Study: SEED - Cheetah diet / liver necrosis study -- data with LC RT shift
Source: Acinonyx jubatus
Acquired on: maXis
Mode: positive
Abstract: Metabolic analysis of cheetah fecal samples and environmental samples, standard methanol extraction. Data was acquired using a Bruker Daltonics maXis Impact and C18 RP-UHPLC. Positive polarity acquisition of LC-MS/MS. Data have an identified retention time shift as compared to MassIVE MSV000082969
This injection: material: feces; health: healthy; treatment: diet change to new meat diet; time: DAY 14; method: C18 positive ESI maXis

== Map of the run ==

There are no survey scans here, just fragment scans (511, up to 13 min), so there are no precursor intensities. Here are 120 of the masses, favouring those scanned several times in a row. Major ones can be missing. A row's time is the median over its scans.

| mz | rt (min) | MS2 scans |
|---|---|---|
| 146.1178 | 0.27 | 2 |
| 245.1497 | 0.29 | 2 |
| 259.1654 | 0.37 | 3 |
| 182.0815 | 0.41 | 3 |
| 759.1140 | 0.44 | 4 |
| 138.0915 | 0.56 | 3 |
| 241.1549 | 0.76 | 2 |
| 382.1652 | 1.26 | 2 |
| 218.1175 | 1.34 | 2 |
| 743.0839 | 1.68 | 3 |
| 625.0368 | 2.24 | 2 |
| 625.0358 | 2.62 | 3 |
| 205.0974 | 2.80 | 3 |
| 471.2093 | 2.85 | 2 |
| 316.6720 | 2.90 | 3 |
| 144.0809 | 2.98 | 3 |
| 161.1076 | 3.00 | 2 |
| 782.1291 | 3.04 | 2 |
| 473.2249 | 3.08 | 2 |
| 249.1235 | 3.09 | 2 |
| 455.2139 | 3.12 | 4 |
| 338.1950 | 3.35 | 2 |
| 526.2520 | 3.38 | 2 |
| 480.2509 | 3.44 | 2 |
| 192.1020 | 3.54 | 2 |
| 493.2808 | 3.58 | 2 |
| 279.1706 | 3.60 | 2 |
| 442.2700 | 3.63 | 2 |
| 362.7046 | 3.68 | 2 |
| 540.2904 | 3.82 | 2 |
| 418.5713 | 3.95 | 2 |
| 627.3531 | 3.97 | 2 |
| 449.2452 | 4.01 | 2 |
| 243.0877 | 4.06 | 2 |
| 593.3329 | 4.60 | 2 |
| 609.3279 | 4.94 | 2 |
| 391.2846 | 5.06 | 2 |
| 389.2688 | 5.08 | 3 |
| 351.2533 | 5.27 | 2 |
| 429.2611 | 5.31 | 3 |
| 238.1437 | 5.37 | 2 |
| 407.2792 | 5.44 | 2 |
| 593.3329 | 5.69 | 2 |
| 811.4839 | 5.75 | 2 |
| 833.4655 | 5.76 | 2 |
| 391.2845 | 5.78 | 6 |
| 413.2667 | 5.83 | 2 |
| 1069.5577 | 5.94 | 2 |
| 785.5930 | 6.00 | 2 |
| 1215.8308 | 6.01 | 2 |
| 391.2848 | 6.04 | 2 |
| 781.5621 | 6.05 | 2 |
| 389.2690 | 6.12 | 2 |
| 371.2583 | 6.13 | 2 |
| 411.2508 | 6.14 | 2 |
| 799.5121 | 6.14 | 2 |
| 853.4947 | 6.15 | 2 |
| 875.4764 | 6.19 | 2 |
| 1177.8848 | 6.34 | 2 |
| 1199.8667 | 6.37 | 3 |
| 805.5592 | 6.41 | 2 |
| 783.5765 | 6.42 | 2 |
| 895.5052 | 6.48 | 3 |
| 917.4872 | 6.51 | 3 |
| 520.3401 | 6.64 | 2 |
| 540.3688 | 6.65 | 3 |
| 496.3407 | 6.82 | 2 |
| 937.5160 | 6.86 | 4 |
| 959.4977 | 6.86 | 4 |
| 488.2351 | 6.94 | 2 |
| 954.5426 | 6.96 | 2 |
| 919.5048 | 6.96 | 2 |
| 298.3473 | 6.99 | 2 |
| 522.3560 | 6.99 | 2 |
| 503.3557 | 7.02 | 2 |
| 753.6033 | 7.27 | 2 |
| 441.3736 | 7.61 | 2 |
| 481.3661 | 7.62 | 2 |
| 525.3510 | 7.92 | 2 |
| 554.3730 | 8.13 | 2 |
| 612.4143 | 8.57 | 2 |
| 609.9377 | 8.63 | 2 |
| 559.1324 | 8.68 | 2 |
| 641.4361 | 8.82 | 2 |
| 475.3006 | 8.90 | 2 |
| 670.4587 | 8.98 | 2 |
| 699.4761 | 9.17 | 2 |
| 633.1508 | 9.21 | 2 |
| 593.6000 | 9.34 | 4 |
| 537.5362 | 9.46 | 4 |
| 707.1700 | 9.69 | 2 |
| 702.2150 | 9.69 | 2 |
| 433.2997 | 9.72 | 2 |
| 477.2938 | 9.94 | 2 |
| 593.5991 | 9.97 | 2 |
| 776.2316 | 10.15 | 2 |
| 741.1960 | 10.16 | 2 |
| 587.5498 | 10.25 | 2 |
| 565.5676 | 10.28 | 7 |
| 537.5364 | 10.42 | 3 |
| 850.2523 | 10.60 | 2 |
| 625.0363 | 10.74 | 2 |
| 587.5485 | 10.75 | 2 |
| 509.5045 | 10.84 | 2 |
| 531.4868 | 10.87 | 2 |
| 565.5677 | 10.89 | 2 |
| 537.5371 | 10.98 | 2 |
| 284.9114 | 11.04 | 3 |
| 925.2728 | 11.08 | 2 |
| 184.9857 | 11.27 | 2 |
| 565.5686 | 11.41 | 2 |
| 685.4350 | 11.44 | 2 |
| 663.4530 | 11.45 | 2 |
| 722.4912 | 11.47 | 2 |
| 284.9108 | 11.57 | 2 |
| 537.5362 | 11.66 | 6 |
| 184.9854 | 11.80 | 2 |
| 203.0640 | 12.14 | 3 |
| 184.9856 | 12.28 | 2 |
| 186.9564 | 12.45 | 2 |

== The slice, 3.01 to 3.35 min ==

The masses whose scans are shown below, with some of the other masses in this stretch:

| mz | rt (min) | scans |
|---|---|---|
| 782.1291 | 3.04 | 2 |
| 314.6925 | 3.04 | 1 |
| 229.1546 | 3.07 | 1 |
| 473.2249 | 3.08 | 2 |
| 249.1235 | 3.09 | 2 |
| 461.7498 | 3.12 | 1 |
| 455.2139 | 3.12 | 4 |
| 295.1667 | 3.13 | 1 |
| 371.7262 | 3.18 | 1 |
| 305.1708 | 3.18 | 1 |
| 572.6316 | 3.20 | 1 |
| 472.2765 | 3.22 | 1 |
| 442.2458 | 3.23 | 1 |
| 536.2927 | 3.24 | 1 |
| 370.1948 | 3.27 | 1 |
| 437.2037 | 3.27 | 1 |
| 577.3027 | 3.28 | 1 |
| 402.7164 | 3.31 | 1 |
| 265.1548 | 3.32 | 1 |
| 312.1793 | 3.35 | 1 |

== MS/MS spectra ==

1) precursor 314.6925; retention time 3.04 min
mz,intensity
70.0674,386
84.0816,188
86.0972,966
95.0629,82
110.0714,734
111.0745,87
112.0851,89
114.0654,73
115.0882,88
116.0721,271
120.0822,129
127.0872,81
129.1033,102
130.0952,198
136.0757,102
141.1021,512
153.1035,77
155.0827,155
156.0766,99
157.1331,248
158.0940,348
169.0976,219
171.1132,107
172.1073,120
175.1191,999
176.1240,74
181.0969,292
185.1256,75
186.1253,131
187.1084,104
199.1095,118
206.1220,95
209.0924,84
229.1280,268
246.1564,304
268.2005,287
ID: By mass alone: 110.0714 C5H8N3+. Often a marker: 110.0714 (histidine immonium); isomers are possible.

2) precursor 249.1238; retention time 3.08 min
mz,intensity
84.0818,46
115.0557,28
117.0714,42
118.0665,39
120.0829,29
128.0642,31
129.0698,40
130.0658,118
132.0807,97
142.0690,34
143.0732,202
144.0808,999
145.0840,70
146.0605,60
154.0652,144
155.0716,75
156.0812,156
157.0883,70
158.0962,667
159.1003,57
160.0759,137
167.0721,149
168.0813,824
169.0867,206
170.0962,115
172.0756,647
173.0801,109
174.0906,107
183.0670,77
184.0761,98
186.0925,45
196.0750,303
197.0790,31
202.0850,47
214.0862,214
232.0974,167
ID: Ion C13H17N2O3+, likely [M+H]+ of C13H16N2O3; structure open. Confidence 0.82.
Structure candidates for C13H16N2O3 [M+H]+, most likely first:
2-amino-3-[2-(2-hydroxyethyl)-1H-indol-3-yl]propanoic acid, NC(Cc1c(CCO)[nH]c2ccccc12)C(=O)O: 0.26
NC(CC12COCC1Nc1ccccc12)C(=O)O: 0.06
NC(CC12CCOC1Nc1ccccc12)C(=O)O: 0.04
NC(CC12OCCC1Nc1ccccc12)C(=O)O: 0.04
other: 0.60
Annotated peaks:
84.0818 C5H10N+
130.0658 C9H8N+
132.0807 C9H10N+
143.0732 C10H9N+•
144.0808 C10H10N+
146.0605 C9H8NO+
154.0652 C11H8N+
155.0716 C8H11O3+
156.0812 C11H10N+
158.0962 C11H12N+
160.0759 C10H10NO+
168.0813 C12H10N+
170.0962 C12H12N+
172.0756 C11H10NO+
184.0761 C12H10NO+
186.0925 C12H12NO+
214.0862 C13H12NO2+
232.0974 C13H14NO3+

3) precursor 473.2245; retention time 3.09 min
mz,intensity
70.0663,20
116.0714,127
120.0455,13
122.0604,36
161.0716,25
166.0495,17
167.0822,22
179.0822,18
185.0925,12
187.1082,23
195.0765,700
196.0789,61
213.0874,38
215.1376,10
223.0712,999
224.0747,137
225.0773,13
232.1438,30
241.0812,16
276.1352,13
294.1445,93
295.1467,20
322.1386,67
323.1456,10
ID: Best ion formula, uncertain: C20H33N4O9+. Another ion of the same compound would help confirm this. Confidence 0.60.
Annotated peaks:
116.0714 C5H10NO2+
195.0765 C9H11N2O3+
223.0712 C10H11N2O4+

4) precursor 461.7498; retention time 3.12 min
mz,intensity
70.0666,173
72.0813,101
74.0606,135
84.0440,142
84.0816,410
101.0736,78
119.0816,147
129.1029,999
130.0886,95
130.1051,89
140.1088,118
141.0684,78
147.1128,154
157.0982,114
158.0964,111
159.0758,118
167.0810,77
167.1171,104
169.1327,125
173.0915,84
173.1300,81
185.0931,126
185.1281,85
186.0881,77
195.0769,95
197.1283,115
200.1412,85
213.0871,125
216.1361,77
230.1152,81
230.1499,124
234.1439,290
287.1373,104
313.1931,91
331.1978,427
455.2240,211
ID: By mass alone: 158.0964 C11H12N+, 147.1128 C6H15N2O2+, 129.1029 C6H13N2O+, 119.0816 C4H11N2O2+, 74.0606 C3H8NO+, 72.0813 C4H10N+.

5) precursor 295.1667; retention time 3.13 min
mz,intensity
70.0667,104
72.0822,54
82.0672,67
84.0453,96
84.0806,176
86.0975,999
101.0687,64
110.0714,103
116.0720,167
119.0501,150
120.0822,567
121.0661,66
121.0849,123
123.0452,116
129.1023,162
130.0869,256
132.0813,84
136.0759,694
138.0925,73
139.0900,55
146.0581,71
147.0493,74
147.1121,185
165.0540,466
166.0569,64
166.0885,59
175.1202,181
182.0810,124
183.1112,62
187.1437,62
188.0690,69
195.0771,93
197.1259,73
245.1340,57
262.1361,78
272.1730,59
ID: By mass alone: 136.0759 C8H10NO+, 132.0813 C9H10N+, 130.0869 C6H12NO2+, 129.1023 C6H13N2O+, 110.0714 C5H8N3+, 84.0806 C5H10N+. Often a marker: 136.0759 (tyrosine immonium), 84.0806 (lysine or pipecolate immonium); isomers are possible.

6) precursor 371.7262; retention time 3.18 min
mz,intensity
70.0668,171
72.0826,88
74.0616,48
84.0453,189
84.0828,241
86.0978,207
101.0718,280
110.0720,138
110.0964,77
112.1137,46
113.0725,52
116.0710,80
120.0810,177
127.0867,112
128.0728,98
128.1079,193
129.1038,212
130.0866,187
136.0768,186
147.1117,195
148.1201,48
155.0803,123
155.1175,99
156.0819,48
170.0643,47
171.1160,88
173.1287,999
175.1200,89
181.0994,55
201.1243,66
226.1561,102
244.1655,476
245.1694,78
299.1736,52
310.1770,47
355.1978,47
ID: By mass alone: 130.0866 C6H12NO2+, 127.0867 C6H11N2O+, 120.0810 C8H10N+, 116.0710 C5H10NO2+, 110.0964 C7H12N+, 110.0720 C5H8N3+. Often a marker: 120.0810 (phenylalanine immonium); isomers are possible.

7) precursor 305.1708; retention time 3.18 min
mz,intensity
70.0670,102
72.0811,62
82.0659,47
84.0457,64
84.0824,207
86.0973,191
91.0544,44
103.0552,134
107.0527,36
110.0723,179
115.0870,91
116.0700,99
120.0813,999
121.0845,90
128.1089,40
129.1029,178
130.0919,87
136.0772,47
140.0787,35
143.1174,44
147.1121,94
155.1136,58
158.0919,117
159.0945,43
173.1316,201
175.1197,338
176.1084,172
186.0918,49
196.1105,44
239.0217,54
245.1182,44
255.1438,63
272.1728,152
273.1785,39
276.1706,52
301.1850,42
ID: Best ion formula, uncertain: C13H25N2O6+. The call may need more than this one scan. Confidence 0.68.
Annotated peaks:
72.0811 C4H10N+
82.0659 C5H8N+
86.0973 C5H12N+
91.0544 C7H7+
103.0552 C8H7+
115.0870 C5H11N2O+
116.0700 C5H10NO2+
120.0813 C8H10N+
129.1029 C6H13N2O+
143.1174 C7H15N2O+
176.1084 C11H14NO+
186.0918 C12H12NO+

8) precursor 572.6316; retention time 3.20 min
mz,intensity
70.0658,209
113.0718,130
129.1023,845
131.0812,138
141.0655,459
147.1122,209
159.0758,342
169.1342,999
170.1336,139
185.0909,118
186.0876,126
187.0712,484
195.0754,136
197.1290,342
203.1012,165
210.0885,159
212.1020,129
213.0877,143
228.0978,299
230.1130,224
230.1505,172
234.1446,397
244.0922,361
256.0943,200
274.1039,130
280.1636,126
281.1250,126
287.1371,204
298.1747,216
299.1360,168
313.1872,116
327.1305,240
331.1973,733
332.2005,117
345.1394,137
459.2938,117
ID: By mass alone: 169.1342 C9H17N2O+, 129.1023 C6H13N2O+, 70.0658 C4H8N+. Often a marker: 70.0658 (proline immonium); isomers are possible.

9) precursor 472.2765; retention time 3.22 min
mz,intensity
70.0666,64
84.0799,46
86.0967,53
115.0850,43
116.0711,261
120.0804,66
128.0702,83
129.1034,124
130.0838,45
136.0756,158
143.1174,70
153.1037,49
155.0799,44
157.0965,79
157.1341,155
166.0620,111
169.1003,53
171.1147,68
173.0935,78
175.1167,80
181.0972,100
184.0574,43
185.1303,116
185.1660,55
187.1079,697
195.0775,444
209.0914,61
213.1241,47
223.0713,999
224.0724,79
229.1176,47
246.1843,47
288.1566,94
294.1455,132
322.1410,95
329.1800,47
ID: Ion C21H38N5O7+, likely [M+H]+ of C21H37N5O7; structure open. Confidence 0.88. Likely class: Polypeptides. This scan alone may not settle the call.
Annotated peaks:
86.0967 C5H12N+
116.0711 C5H10NO2+
120.0804 C8H10N+
128.0702 C6H10NO2+
129.1034 C6H13N2O+
136.0756 C8H10NO+
143.1174 C7H15N2O+
157.1341 C8H17N2O+
166.0620 C7H8N3O2+
173.0935 C7H13N2O3+
181.0972 C9H13N2O2+
184.0574 C3H10N3O6+
185.1660 C10H21N2O+
187.1079 C8H15N2O3+
195.0775 C9H11N2O3+
213.1241 C10H17N2O3+
223.0713 C10H11N2O4+
288.1566 C12H22N3O5+
294.1455 C14H20N3O4+

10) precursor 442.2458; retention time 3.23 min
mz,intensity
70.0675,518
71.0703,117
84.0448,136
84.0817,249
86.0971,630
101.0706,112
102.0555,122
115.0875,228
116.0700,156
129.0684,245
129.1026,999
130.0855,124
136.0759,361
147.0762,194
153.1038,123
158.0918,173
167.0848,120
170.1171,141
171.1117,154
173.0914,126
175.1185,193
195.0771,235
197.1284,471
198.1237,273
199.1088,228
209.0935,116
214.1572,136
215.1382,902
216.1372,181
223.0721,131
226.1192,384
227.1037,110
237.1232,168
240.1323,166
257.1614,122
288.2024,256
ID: By mass alone: 147.0762 C5H11N2O3+, 136.0759 C8H10NO+, 129.1026 C6H13N2O+, 102.0555 C4H8NO2+, 86.0971 C5H12N+, 84.0448 C4H6NO+. Often a marker: 136.0759 (tyrosine immonium), 86.0971 (leucine or isoleucine immonium); isomers are possible.

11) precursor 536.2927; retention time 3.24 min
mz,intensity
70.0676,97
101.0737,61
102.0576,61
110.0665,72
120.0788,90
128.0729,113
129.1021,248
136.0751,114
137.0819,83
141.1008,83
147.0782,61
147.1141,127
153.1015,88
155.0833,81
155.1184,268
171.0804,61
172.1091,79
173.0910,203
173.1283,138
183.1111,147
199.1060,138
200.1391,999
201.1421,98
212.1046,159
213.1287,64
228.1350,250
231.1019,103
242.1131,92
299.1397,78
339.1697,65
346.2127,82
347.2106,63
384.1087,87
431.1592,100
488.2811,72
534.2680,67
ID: By mass alone: 155.1184 C8H15N2O+, 129.1021 C6H13N2O+.

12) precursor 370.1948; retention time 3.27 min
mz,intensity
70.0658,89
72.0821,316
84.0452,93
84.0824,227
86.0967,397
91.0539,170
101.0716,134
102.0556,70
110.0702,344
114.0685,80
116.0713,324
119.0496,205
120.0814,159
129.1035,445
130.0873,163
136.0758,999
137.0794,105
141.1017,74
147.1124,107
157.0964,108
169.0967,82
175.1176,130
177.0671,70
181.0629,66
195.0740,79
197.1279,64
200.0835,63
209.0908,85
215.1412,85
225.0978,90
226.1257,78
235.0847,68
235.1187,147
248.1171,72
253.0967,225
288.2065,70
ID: By mass alone: 136.0758 C8H10NO+, 120.0814 C8H10N+, 116.0713 C5H10NO2+, 102.0556 C4H8NO2+, 101.0716 C4H9N2O+, 86.0967 C5H12N+, 84.0452 C4H6NO+, 70.0658 C4H8N+. Often a marker: 136.0758 (tyrosine immonium), 120.0814 (phenylalanine immonium), 86.0967 (leucine or isoleucine immonium); isomers are possible.

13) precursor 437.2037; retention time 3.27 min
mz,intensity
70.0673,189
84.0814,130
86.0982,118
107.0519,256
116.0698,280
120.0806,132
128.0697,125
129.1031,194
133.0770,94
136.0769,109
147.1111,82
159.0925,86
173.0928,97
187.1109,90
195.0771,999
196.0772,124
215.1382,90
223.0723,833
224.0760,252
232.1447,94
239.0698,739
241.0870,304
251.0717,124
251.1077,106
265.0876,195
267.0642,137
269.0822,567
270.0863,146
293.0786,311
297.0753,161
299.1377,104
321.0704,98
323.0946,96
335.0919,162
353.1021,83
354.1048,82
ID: Best ion formula, uncertain: C20H29N4O7+. This scan alone may not settle the call. Confidence 0.75.
Annotated peaks:
84.0814 C5H10N+
120.0806 C8H10N+
129.1031 C6H13N2O+
133.0770 C8H9N2+
136.0769 C8H10NO+
159.0925 C10H11N2+
173.0928 C7H13N2O3+
195.0771 C9H11N2O3+
223.0723 C10H11N2O4+
232.1447 C13H18N3O+
239.0698 C13H9N3O2+•
241.0870 C15H13O3+
251.1077 C17H15O2+
299.1377 C14H21NO6+•

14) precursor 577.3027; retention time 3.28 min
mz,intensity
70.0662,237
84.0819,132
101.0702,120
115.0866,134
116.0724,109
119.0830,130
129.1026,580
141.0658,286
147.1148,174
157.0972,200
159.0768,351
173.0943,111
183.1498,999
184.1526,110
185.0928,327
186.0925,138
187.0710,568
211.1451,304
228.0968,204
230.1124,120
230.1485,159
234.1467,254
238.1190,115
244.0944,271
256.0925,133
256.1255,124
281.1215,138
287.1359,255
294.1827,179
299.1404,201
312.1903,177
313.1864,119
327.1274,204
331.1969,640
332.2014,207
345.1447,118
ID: By mass alone: 159.0768 C6H11N2O3+, 157.0972 C7H13N2O2+, 141.0658 C6H9N2O2+, 129.1026 C6H13N2O+, 115.0866 C5H11N2O+.

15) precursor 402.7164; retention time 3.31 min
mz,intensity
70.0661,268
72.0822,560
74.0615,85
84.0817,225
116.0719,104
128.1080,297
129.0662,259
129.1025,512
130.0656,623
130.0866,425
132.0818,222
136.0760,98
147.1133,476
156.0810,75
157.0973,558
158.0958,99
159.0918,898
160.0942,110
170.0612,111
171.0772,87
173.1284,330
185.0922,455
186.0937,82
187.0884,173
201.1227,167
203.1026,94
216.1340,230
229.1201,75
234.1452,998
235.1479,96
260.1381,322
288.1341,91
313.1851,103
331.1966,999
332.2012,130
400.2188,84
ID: By mass alone: 171.0772 C7H11N2O3+, 159.0918 C10H11N2+, 157.0973 C7H13N2O2+, 156.0810 C11H10N+, 147.1133 C6H15N2O2+, 136.0760 C8H10NO+, 130.0866 C6H12NO2+, 130.0656 C9H8N+, 129.1025 C6H13N2O+, 129.0662 C5H9N2O2+. Often a marker: 159.0918 (tryptophan immonium), 130.0656 (indole methylene); isomers are possible.

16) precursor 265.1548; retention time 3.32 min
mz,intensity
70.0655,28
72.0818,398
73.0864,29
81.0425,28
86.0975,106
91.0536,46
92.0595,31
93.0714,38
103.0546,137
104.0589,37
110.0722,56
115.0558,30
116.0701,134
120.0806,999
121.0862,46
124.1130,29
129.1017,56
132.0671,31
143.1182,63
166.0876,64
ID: Ion C14H21N2O3+, likely [M+H]+ of C14H20N2O3; structure open. Confidence 0.96.
Structure candidates for C14H20N2O3 [M+H]+, most likely first:
Valylphenylalanine, CC(C)C(N)C(=O)NC(Cc1ccccc1)C(=O)O: 0.10
other: 0.90
Annotated peaks:
72.0818 C4H10N+
86.0975 C5H12N+
91.0536 C7H7+
103.0546 C8H7+
116.0701 C5H10NO2+
120.0806 C8H10N+
129.1017 C6H13N2O+
143.1182 C7H15N2O+
166.0876 C9H12NO2+

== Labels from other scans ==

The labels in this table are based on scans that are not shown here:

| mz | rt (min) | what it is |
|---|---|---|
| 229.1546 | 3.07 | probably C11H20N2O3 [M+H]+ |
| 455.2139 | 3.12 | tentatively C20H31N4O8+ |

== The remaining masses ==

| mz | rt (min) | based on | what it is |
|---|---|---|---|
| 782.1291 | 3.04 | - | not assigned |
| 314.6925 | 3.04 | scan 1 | not assigned |
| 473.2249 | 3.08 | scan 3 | tentatively C20H33N4O9+ |
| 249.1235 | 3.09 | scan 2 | probably C13H16N2O3 [M+H]+ |
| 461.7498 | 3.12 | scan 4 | not assigned |
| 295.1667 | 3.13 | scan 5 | not assigned |
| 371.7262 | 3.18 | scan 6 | not assigned |
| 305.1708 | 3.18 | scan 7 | tentatively C13H25N2O6+ |
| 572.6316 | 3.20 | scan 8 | not assigned |
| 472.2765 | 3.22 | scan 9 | probably C21H37N5O7 [M+H]+ |
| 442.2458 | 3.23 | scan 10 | not assigned |
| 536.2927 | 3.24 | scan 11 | not assigned |
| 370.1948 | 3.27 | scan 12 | not assigned |
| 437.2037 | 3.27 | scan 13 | tentatively C20H29N4O7+ |
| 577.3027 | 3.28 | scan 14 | not assigned |
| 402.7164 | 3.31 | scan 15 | not assigned |
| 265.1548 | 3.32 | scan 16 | probably C14H20N2O3 [M+H]+ |
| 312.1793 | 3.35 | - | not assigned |